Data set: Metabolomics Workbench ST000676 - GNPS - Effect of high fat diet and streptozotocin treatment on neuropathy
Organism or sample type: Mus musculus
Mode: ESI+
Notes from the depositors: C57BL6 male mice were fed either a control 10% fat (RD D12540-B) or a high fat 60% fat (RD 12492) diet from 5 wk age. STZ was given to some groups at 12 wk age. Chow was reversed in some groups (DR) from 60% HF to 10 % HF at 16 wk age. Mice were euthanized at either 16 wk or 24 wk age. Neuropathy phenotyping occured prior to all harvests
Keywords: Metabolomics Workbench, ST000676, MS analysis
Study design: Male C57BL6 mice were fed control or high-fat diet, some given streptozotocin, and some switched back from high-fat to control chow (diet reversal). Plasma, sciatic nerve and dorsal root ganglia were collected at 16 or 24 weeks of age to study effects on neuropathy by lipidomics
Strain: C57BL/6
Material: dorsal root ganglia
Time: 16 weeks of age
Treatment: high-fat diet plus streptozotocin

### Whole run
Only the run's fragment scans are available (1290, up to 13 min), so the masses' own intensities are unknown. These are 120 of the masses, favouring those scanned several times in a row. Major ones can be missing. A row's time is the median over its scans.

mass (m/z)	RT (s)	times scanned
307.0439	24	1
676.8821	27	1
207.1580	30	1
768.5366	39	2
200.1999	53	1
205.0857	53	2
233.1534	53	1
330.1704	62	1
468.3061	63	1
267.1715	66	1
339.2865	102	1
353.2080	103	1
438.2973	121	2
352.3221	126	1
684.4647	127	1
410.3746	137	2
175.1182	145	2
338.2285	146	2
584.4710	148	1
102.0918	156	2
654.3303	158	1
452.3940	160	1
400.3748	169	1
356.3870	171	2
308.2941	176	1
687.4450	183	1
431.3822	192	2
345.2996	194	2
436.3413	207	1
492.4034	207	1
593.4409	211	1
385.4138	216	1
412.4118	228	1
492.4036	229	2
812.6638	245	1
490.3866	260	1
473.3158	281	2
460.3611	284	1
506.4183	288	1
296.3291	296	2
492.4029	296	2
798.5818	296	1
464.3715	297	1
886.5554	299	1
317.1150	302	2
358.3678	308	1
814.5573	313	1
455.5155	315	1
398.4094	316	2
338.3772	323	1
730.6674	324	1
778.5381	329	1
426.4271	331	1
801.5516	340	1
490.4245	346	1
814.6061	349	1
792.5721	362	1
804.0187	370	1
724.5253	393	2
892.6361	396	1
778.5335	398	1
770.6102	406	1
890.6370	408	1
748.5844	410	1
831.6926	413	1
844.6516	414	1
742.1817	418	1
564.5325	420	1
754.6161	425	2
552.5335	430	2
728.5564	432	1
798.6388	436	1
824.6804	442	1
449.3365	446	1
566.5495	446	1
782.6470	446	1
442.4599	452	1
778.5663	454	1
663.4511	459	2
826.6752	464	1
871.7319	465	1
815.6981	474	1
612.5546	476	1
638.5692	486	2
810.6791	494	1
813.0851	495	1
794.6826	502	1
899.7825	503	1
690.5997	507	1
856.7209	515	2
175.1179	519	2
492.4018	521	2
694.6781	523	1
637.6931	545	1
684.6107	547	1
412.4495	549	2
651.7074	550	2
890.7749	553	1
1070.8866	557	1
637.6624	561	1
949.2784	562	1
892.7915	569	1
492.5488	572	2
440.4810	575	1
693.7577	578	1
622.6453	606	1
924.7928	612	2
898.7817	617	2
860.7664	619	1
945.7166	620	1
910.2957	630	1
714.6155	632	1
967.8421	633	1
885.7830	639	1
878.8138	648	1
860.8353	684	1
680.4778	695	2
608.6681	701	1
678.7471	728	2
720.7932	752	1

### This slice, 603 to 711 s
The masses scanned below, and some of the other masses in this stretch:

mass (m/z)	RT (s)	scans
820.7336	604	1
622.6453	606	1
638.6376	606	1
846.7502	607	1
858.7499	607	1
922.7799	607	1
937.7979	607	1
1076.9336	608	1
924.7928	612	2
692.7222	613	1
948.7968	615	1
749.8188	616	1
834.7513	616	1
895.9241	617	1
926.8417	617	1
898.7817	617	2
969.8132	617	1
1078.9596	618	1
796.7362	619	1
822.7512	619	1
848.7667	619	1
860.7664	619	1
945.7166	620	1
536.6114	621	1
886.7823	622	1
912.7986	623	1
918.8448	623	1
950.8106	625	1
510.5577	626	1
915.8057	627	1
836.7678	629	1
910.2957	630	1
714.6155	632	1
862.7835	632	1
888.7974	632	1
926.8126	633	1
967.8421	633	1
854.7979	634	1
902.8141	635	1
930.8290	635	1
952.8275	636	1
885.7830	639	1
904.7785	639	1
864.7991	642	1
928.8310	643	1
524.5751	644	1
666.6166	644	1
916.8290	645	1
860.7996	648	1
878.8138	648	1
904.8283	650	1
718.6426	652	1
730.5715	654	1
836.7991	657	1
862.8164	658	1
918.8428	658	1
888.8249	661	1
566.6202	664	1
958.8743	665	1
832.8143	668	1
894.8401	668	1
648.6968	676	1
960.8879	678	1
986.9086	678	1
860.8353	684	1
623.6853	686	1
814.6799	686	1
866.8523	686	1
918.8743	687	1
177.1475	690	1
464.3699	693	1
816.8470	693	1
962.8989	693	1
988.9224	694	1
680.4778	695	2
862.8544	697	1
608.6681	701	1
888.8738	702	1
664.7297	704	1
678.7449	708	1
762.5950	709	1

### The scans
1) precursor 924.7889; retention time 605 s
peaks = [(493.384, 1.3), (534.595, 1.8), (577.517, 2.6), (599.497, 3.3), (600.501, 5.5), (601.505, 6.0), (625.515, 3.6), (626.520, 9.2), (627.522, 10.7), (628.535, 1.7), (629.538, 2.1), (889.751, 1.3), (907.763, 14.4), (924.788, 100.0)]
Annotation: Composition C59H104NO6+; not identified further. What was isolated is the M+2 isotope of that ion. Confidence 0.97.

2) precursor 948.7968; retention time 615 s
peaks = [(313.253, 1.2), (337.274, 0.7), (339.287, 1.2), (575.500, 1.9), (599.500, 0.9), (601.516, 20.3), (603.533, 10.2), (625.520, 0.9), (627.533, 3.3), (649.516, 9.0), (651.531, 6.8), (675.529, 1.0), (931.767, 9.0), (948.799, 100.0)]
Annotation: Composition C61H106NO6+; not identified further. Confidence 1.00. Class: Glycerolipids.
Fragment ions: 948.799 precursor; 651.531 C43H71O4+; 649.516 C43H69O4+; 627.533 C41H71O4+; 625.520 C41H69O4+; 603.533 C39H71O4+; 601.516 C39H69O4+; 599.500 C39H67O4+; 575.500 C37H67O4+; 313.253 C22H33O+

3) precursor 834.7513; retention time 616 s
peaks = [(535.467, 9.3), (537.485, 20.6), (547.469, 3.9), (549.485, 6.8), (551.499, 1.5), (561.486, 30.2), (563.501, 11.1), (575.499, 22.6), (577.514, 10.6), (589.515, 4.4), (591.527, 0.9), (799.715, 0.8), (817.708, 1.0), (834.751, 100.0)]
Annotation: Level 3: TG 49:2 | C52H96O6 | [M+NH4]+.
Fragment ions: 834.751 precursor; 563.501 C36H67O4+; 561.486 C36H65O4+; 549.485 C35H65O4+; 547.469 C35H63O4+; 537.485 C34H65O4+

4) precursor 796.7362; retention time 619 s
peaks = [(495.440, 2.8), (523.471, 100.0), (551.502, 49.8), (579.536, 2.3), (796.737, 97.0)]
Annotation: [M+NH4]+ of TG 46:0, C49H94O6 (rule-based lipid annotation).
Fragment ions: 796.737 precursor; 551.502 C35H67O4+; 523.471 C33H63O4+

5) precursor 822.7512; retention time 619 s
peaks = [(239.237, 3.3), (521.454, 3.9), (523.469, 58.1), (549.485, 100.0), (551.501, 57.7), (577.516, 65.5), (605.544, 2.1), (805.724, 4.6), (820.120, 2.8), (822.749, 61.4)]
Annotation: [M+NH4]+ of TG 48:1, C51H96O6 (rule-based lipid annotation).
Fragment ions: 822.749 precursor; 805.724 C51H97O6+ (NH3 lost); 577.516 C37H69O4+; 551.501 C35H67O4+; 549.485 C35H65O4+; 523.469 C33H63O4+

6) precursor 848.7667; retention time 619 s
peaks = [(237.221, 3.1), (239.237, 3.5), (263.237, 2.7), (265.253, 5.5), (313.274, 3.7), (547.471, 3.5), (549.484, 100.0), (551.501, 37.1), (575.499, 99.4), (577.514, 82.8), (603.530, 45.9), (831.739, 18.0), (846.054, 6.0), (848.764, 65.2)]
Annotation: Level 3: TG 50:2 | C53H98O6 | [M+NH4]+.
Fragment ions: 848.764 precursor; 831.739 C53H99O6+ (NH3 lost); 551.501 C35H67O4+; 265.253 C18H33O+

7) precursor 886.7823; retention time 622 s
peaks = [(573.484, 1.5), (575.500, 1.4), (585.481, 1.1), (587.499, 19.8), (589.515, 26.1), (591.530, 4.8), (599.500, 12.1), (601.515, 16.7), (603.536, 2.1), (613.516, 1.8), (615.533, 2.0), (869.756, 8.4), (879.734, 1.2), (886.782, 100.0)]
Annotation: [M+NH4]+ of TG 53:4, C56H100O6 (rule-based lipid annotation).
Fragment ions: 886.782 precursor; 869.756 C56H101O6+ (NH3 lost); 615.533 C40H71O4+; 613.516 C40H69O4+; 603.536 C39H71O4+; 599.500 C39H67O4+

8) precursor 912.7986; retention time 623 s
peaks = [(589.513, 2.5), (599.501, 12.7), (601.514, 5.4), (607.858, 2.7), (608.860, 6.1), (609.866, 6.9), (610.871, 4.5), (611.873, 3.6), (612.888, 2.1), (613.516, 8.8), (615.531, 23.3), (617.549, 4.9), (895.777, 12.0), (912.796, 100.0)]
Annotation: Level 3: TG 55:5 | C58H102O6 | [M+NH4]+.
Fragment ions: 912.796 precursor; 895.777 C58H103O6+ (NH3 lost); 617.549 C40H73O4+; 613.516 C40H69O4+; 599.501 C39H67O4+

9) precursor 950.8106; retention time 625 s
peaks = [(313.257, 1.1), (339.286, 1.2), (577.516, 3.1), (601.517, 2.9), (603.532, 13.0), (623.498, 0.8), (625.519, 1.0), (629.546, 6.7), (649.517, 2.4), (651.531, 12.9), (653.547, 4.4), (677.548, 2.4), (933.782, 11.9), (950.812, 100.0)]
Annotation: Composition C61H108NO6+; not identified further. Confidence 1.00. Class: Glycerolipids.
Fragment ions: 950.812 precursor; 677.548 C45H73O4+; 653.547 C43H73O4+; 651.531 C43H71O4+; 649.517 C43H69O4+; 625.519 C41H69O4+; 603.532 C39H71O4+; 601.517 C39H69O4+

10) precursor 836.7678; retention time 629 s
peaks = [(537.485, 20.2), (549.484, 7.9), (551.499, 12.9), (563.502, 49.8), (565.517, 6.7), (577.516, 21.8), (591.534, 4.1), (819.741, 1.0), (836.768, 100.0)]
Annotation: [M+NH4]+ of TG 49:1, C52H98O6 (rule-based lipid annotation).
Fragment ions: 836.768 precursor; 591.534 C38H71O4+; 577.516 C37H69O4+; 565.517 C36H69O4+; 563.502 C36H67O4+; 537.485 C34H65O4+

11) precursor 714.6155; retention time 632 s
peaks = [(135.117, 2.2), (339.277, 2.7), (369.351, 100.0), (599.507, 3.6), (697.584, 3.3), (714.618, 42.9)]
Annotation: Lipid: CE 22:6 (C49H76O2, [M+NH4]+). The chain is known only by its carbons and double bonds.
Fragment ions: 714.618 precursor; 369.351 C27H45+

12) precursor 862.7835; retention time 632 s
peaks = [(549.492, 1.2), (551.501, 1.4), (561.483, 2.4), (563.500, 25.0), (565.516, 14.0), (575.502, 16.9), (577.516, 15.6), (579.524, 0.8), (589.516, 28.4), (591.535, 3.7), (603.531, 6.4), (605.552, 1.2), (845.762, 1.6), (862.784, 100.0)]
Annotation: [M+NH4]+ of TG 51:2, C54H100O6 (rule-based lipid annotation).
Fragment ions: 862.784 precursor; 845.762 C54H101O6+ (NH3 lost); 605.552 C39H73O4+; 603.531 C39H71O4+; 591.535 C38H71O4+; 589.516 C38H69O4+; 577.516 C37H69O4+; 575.502 C37H67O4+; 565.516 C36H69O4+; 563.500 C36H67O4+; 551.501 C35H67O4+

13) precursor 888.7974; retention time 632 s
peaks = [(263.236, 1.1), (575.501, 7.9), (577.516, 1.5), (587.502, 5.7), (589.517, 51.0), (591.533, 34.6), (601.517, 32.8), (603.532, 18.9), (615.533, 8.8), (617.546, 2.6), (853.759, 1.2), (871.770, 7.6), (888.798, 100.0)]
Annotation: Lipid: TG 53:3 (C56H102O6, [M+NH4]+).
Fragment ions: 888.798 precursor; 871.770 C56H103O6+ (NH3 lost); 615.533 C40H71O4+; 603.532 C39H71O4+; 601.517 C39H69O4+; 591.533 C38H71O4+; 589.517 C38H69O4+; 587.502 C38H67O4+; 575.501 C37H67O4+

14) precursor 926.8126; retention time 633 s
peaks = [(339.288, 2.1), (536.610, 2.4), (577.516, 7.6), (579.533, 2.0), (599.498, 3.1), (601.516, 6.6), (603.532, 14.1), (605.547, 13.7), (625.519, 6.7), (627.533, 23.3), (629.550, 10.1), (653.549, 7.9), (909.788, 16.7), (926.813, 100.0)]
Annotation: Level 3: TG 56:5 | C59H104O6 | [M+NH4]+. Only the total of carbons and double bonds is known.
Fragment ions: 926.813 precursor; 909.788 C59H105O6+ (NH3 lost); 653.549 C43H73O4+; 629.550 C41H73O4+; 627.533 C41H71O4+; 625.519 C41H69O4+; 603.532 C39H71O4+; 601.516 C39H69O4+; 579.533 C37H71O4+; 577.516 C37H69O4+; 536.610 C37H78N+; 339.288 C21H39O3+

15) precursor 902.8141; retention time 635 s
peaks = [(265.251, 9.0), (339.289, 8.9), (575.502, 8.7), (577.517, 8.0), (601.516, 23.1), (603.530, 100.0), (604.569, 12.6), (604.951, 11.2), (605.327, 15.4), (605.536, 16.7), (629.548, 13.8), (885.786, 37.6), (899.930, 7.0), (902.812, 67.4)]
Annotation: Level 3: TG 54:3 | C57H104O6 | [M+NH4]+.
Fragment ions: 902.812 precursor; 885.786 C57H105O6+ (NH3 lost); 629.548 C41H73O4+; 605.536 C38H71NO4+•; 604.569 C39H74NO3+; 601.516 C39H69O4+; 577.517 C37H69O4+; 575.502 C37H67O4+; 339.289 C21H39O3+; 265.251 C18H33O+

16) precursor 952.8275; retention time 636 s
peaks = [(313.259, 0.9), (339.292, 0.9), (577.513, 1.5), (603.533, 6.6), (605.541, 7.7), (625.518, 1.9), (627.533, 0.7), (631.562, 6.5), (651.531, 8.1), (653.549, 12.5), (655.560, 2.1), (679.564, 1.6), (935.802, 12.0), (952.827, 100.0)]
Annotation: Composition C61H110NO6+; not identified further. Confidence 1.00. Class: Glycerolipids.
Fragment ions: 952.827 precursor; 935.802 C61H107O6+ (NH3 lost); 679.564 C45H75O4+; 653.549 C43H73O4+; 651.531 C43H71O4+; 631.562 C41H75O4+; 627.533 C41H71O4+; 625.518 C41H69O4+; 605.541 C38H71NO4+•; 603.533 C39H71O4+

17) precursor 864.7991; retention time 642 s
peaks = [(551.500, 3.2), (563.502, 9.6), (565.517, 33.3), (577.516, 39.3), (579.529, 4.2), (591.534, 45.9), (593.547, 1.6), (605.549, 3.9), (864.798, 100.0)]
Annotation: [M+NH4]+ of TG 51:1, C54H102O6 (rule-based lipid annotation). Sum composition; the individual chains are not resolved.
Fragment ions: 864.798 precursor; 605.549 C39H73O4+; 591.534 C38H71O4+; 577.516 C37H69O4+; 565.517 C36H69O4+; 563.502 C36H67O4+

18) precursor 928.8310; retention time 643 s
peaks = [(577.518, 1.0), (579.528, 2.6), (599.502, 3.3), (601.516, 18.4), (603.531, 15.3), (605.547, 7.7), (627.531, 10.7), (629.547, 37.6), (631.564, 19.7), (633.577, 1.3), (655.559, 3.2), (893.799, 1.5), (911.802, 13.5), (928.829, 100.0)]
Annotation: [M+NH4]+ of TG 56:4, C59H106O6 (rule-based lipid annotation).
Fragment ions: 928.829 precursor; 911.802 C59H107O6+ (NH3 lost); 631.564 C41H75O4+; 629.547 C41H73O4+; 627.531 C41H71O4+; 601.516 C39H69O4+; 599.502 C39H67O4+

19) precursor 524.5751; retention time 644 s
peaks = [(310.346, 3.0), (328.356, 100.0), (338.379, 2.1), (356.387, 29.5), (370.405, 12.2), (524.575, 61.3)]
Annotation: Composition C35H74NO+; not identified further. Confidence 0.98. Class: Organonitrogen compounds.
Fragment ions: 524.575 precursor; 370.405 C24H52NO+; 356.387 C23H50NO+; 328.356 C21H46NO+

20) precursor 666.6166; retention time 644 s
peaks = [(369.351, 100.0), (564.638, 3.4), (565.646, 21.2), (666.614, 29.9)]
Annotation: cholesteryl ester; CE 18:2; C45H76O2; [M+NH4]+.
Fragment ions: 666.614 precursor; 369.351 C27H45+

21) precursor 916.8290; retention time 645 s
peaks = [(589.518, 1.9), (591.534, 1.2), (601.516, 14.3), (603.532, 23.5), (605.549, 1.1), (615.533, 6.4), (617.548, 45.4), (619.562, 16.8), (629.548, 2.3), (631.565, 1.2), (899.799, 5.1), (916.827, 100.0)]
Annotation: Lipid: TG 55:3 (C58H106O6, [M+NH4]+).
Fragment ions: 916.827 precursor; 629.548 C41H73O4+; 617.548 C40H73O4+; 615.533 C40H71O4+; 603.532 C39H71O4+; 601.516 C39H69O4+; 589.518 C38H69O4+

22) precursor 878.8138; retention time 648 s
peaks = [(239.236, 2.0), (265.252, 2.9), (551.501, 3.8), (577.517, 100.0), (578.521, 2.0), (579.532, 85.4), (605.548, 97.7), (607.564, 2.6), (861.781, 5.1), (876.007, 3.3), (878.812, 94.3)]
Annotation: Lipid: TG 52:1 (C55H104O6, [M+NH4]+).
Fragment ions: 878.812 precursor; 605.548 C39H73O4+; 579.532 C37H71O4+; 577.517 C37H69O4+

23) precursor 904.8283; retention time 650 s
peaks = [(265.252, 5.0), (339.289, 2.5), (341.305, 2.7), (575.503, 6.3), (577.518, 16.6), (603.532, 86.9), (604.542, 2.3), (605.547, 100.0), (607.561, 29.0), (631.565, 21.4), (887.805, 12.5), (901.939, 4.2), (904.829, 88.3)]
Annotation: triacylglycerol; TG 54:2; C57H106O6; [M+NH4]+. Only the total of carbons and double bonds is known.
Fragment ions: 904.829 precursor; 887.805 C57H107O6+ (NH3 lost); 631.565 C41H75O4+; 605.547 C39H73O4+; 603.532 C39H71O4+; 577.518 C37H69O4+; 575.503 C37H67O4+; 265.252 C18H33O+

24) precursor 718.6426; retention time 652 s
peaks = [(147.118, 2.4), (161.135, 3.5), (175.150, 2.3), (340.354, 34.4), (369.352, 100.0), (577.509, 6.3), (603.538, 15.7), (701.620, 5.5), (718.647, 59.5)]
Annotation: Tentatively the lipid CE 22:4 (C49H80O2, [M+NH4]+). A better scan would help confirm this. Confidence 0.63.
Fragment ions: 718.647 precursor; 701.620 C49H81O2+ (NH3 lost); 603.538 C42H69NO+•; 369.352 C27H45+

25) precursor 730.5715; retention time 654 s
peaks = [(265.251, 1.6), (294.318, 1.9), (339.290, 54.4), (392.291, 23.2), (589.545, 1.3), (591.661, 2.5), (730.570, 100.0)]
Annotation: Composition C41H81NO7P+; not identified further. Confidence 1.00. Class: Glycerophospholipids.
Fragment ions: 730.570 precursor; 392.291 C20H43NO4P+; 339.290 C21H39O3+

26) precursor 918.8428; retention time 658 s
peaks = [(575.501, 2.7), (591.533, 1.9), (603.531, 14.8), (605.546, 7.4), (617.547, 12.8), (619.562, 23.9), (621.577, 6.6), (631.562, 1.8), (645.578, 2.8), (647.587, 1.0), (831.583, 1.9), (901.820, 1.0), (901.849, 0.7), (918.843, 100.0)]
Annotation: [M+NH4]+ of TG 55:2, C58H108O6 (rule-based lipid annotation).
Fragment ions: 918.843 precursor; 901.820 C58H109O6+ (NH3 lost); 645.578 C42H77O4+; 619.562 C40H75O4+; 617.547 C40H73O4+; 603.531 C39H71O4+; 591.533 C38H71O4+; 575.501 C37H67O4+

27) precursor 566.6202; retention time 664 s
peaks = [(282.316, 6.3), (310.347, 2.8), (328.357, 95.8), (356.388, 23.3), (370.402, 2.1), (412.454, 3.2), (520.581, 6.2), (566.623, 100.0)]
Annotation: Composition C38H80NO+; not identified further. Confidence 0.98. Class: Organonitrogen compounds.
Possible structures for C38H79NO [M+H]+ (probability): N-ethyl-N-octadecyloctadecan-1-amine oxide, CCCCCCCCCCCCCCCCCC[N+]([O-])(CC)CCCCCCCCCCCCCCCCCC (7%); N-ethoxy-N-octadecyloctadecan-1-amine, CCCCCCCCCCCCCCCCCCN(CCCCCCCCCCCCCCCCCC)OCC (5%); none of these (88%)
Fragment ions: 566.623 precursor; 520.581 C36H74N+ (C2H6O lost); 356.388 C23H50NO+; 328.357 C21H46NO+; 282.316 C19H40N+

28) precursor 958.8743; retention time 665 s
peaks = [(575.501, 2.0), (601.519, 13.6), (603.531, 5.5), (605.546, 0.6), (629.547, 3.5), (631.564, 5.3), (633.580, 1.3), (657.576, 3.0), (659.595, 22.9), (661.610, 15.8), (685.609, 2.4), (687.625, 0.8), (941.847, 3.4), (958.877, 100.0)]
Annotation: Level 3: TG 58:3 | C61H112O6 | [M+NH4]+.
Fragment ions: 958.877 precursor; 661.610 C43H81O4+; 659.595 C43H79O4+; 633.580 C41H77O4+; 631.564 C41H75O4+; 629.547 C41H73O4+; 603.531 C39H71O4+; 601.519 C39H69O4+; 575.501 C37H67O4+

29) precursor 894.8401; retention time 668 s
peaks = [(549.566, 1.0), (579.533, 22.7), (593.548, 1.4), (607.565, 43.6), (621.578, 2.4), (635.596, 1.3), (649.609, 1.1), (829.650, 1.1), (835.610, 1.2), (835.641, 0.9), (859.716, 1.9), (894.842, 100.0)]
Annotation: triacylglycerol; TG 53:0; C56H108O6; [M+NH4]+.
Fragment ions: 894.842 precursor; 621.578 C40H77O4+; 607.565 C39H75O4+; 579.533 C37H71O4+

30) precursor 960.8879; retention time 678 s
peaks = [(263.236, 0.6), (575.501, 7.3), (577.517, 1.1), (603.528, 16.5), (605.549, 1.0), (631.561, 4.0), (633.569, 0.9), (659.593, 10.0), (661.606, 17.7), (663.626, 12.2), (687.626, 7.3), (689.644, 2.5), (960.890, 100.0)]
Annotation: [M+NH4]+ of TG 58:2, C61H114O6 (rule-based lipid annotation). Only the total of carbons and double bonds is known.
Fragment ions: 960.890 precursor; 689.644 C45H85O4+; 687.626 C45H83O4+; 663.626 C43H83O4+; 605.549 C39H73O4+; 577.517 C37H69O4+; 575.501 C37H67O4+

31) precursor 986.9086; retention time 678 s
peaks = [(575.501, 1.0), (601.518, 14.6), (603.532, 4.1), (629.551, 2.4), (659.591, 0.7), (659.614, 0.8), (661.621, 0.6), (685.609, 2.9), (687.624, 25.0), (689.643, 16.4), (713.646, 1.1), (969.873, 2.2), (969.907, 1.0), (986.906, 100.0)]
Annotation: Level 3: TG 60:3 | C63H116O6 | [M+NH4]+.
Fragment ions: 986.906 precursor; 713.646 C47H85O4+; 689.643 C45H85O4+; 629.551 C41H73O4+; 603.532 C39H71O4+; 601.518 C39H69O4+

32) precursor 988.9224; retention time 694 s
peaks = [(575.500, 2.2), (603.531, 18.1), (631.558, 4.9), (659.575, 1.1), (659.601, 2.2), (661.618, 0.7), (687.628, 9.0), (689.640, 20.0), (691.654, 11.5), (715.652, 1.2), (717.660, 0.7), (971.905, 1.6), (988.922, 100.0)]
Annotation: Level 3: TG 60:2 | C63H118O6 | [M+NH4]+.
Fragment ions: 988.922 precursor; 971.905 C63H119O6+ (NH3 lost); 687.628 C45H83O4+; 659.601 C43H79O4+; 603.531 C39H71O4+; 575.500 C37H67O4+

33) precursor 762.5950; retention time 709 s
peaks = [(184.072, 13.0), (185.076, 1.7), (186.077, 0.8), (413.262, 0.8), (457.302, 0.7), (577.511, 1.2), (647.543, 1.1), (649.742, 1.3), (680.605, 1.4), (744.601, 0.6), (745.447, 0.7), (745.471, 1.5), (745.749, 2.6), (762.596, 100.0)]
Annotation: Lipid: PC 34:0 (C42H84NO8P, [M+H]+).

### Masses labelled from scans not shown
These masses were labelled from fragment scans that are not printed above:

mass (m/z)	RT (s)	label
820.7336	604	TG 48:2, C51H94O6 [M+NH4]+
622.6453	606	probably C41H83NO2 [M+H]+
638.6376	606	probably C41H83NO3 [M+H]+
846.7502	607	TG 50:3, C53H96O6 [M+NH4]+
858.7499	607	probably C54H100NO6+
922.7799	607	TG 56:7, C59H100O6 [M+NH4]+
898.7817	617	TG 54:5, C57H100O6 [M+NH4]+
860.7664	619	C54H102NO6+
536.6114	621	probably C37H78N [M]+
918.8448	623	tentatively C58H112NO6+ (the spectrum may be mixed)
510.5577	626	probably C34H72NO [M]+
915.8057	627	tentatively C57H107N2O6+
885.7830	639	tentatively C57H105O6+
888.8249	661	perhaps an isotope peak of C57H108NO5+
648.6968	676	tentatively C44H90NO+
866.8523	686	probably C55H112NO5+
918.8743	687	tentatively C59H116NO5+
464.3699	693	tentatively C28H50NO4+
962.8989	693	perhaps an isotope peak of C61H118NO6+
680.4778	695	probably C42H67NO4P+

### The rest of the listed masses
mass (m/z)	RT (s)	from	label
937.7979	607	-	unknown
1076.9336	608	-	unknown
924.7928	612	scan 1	perhaps an isotope peak of C59H104NO6+
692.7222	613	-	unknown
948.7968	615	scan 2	C61H106NO6+
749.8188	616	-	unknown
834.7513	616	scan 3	TG 49:2, C52H96O6 [M+NH4]+
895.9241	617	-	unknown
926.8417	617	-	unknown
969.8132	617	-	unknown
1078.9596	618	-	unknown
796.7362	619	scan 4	TG 46:0, C49H94O6 [M+NH4]+
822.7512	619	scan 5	TG 48:1, C51H96O6 [M+NH4]+
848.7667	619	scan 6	TG 50:2, C53H98O6 [M+NH4]+
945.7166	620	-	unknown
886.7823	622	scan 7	TG 53:4, C56H100O6 [M+NH4]+
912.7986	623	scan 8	TG 55:5, C58H102O6 [M+NH4]+
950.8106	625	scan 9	C61H108NO6+
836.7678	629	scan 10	TG 49:1, C52H98O6 [M+NH4]+
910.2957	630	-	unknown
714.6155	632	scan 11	CE 22:6, C49H76O2 [M+NH4]+
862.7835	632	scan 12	TG 51:2, C54H100O6 [M+NH4]+
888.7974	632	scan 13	TG 53:3, C56H102O6 [M+NH4]+
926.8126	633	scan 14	TG 56:5, C59H104O6 [M+NH4]+
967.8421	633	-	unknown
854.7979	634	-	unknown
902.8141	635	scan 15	TG 54:3, C57H104O6 [M+NH4]+
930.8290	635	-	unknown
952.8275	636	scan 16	C61H110NO6+
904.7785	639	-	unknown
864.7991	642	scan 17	TG 51:1, C54H102O6 [M+NH4]+
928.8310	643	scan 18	TG 56:4, C59H106O6 [M+NH4]+
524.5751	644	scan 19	C35H74NO+
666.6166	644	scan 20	CE 18:2, C45H76O2 [M+NH4]+
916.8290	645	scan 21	TG 55:3, C58H106O6 [M+NH4]+
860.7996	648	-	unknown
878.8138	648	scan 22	TG 52:1, C55H104O6 [M+NH4]+
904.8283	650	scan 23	TG 54:2, C57H106O6 [M+NH4]+
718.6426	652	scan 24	tentatively CE 22:4, C49H80O2 [M+NH4]+
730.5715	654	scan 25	C41H81NO7P+
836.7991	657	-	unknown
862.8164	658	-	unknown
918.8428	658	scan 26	TG 55:2, C58H108O6 [M+NH4]+
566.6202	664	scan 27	C38H80NO+
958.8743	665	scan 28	TG 58:3, C61H112O6 [M+NH4]+
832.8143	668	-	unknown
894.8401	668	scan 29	TG 53:0, C56H108O6 [M+NH4]+
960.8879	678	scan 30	TG 58:2, C61H114O6 [M+NH4]+
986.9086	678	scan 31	TG 60:3, C63H116O6 [M+NH4]+
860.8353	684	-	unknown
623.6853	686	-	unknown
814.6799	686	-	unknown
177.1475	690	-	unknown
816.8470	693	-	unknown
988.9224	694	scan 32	TG 60:2, C63H118O6 [M+NH4]+
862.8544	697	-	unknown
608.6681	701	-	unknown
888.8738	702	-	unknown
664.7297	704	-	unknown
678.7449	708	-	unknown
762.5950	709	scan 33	PC 34:0, C42H84NO8P [M+H]+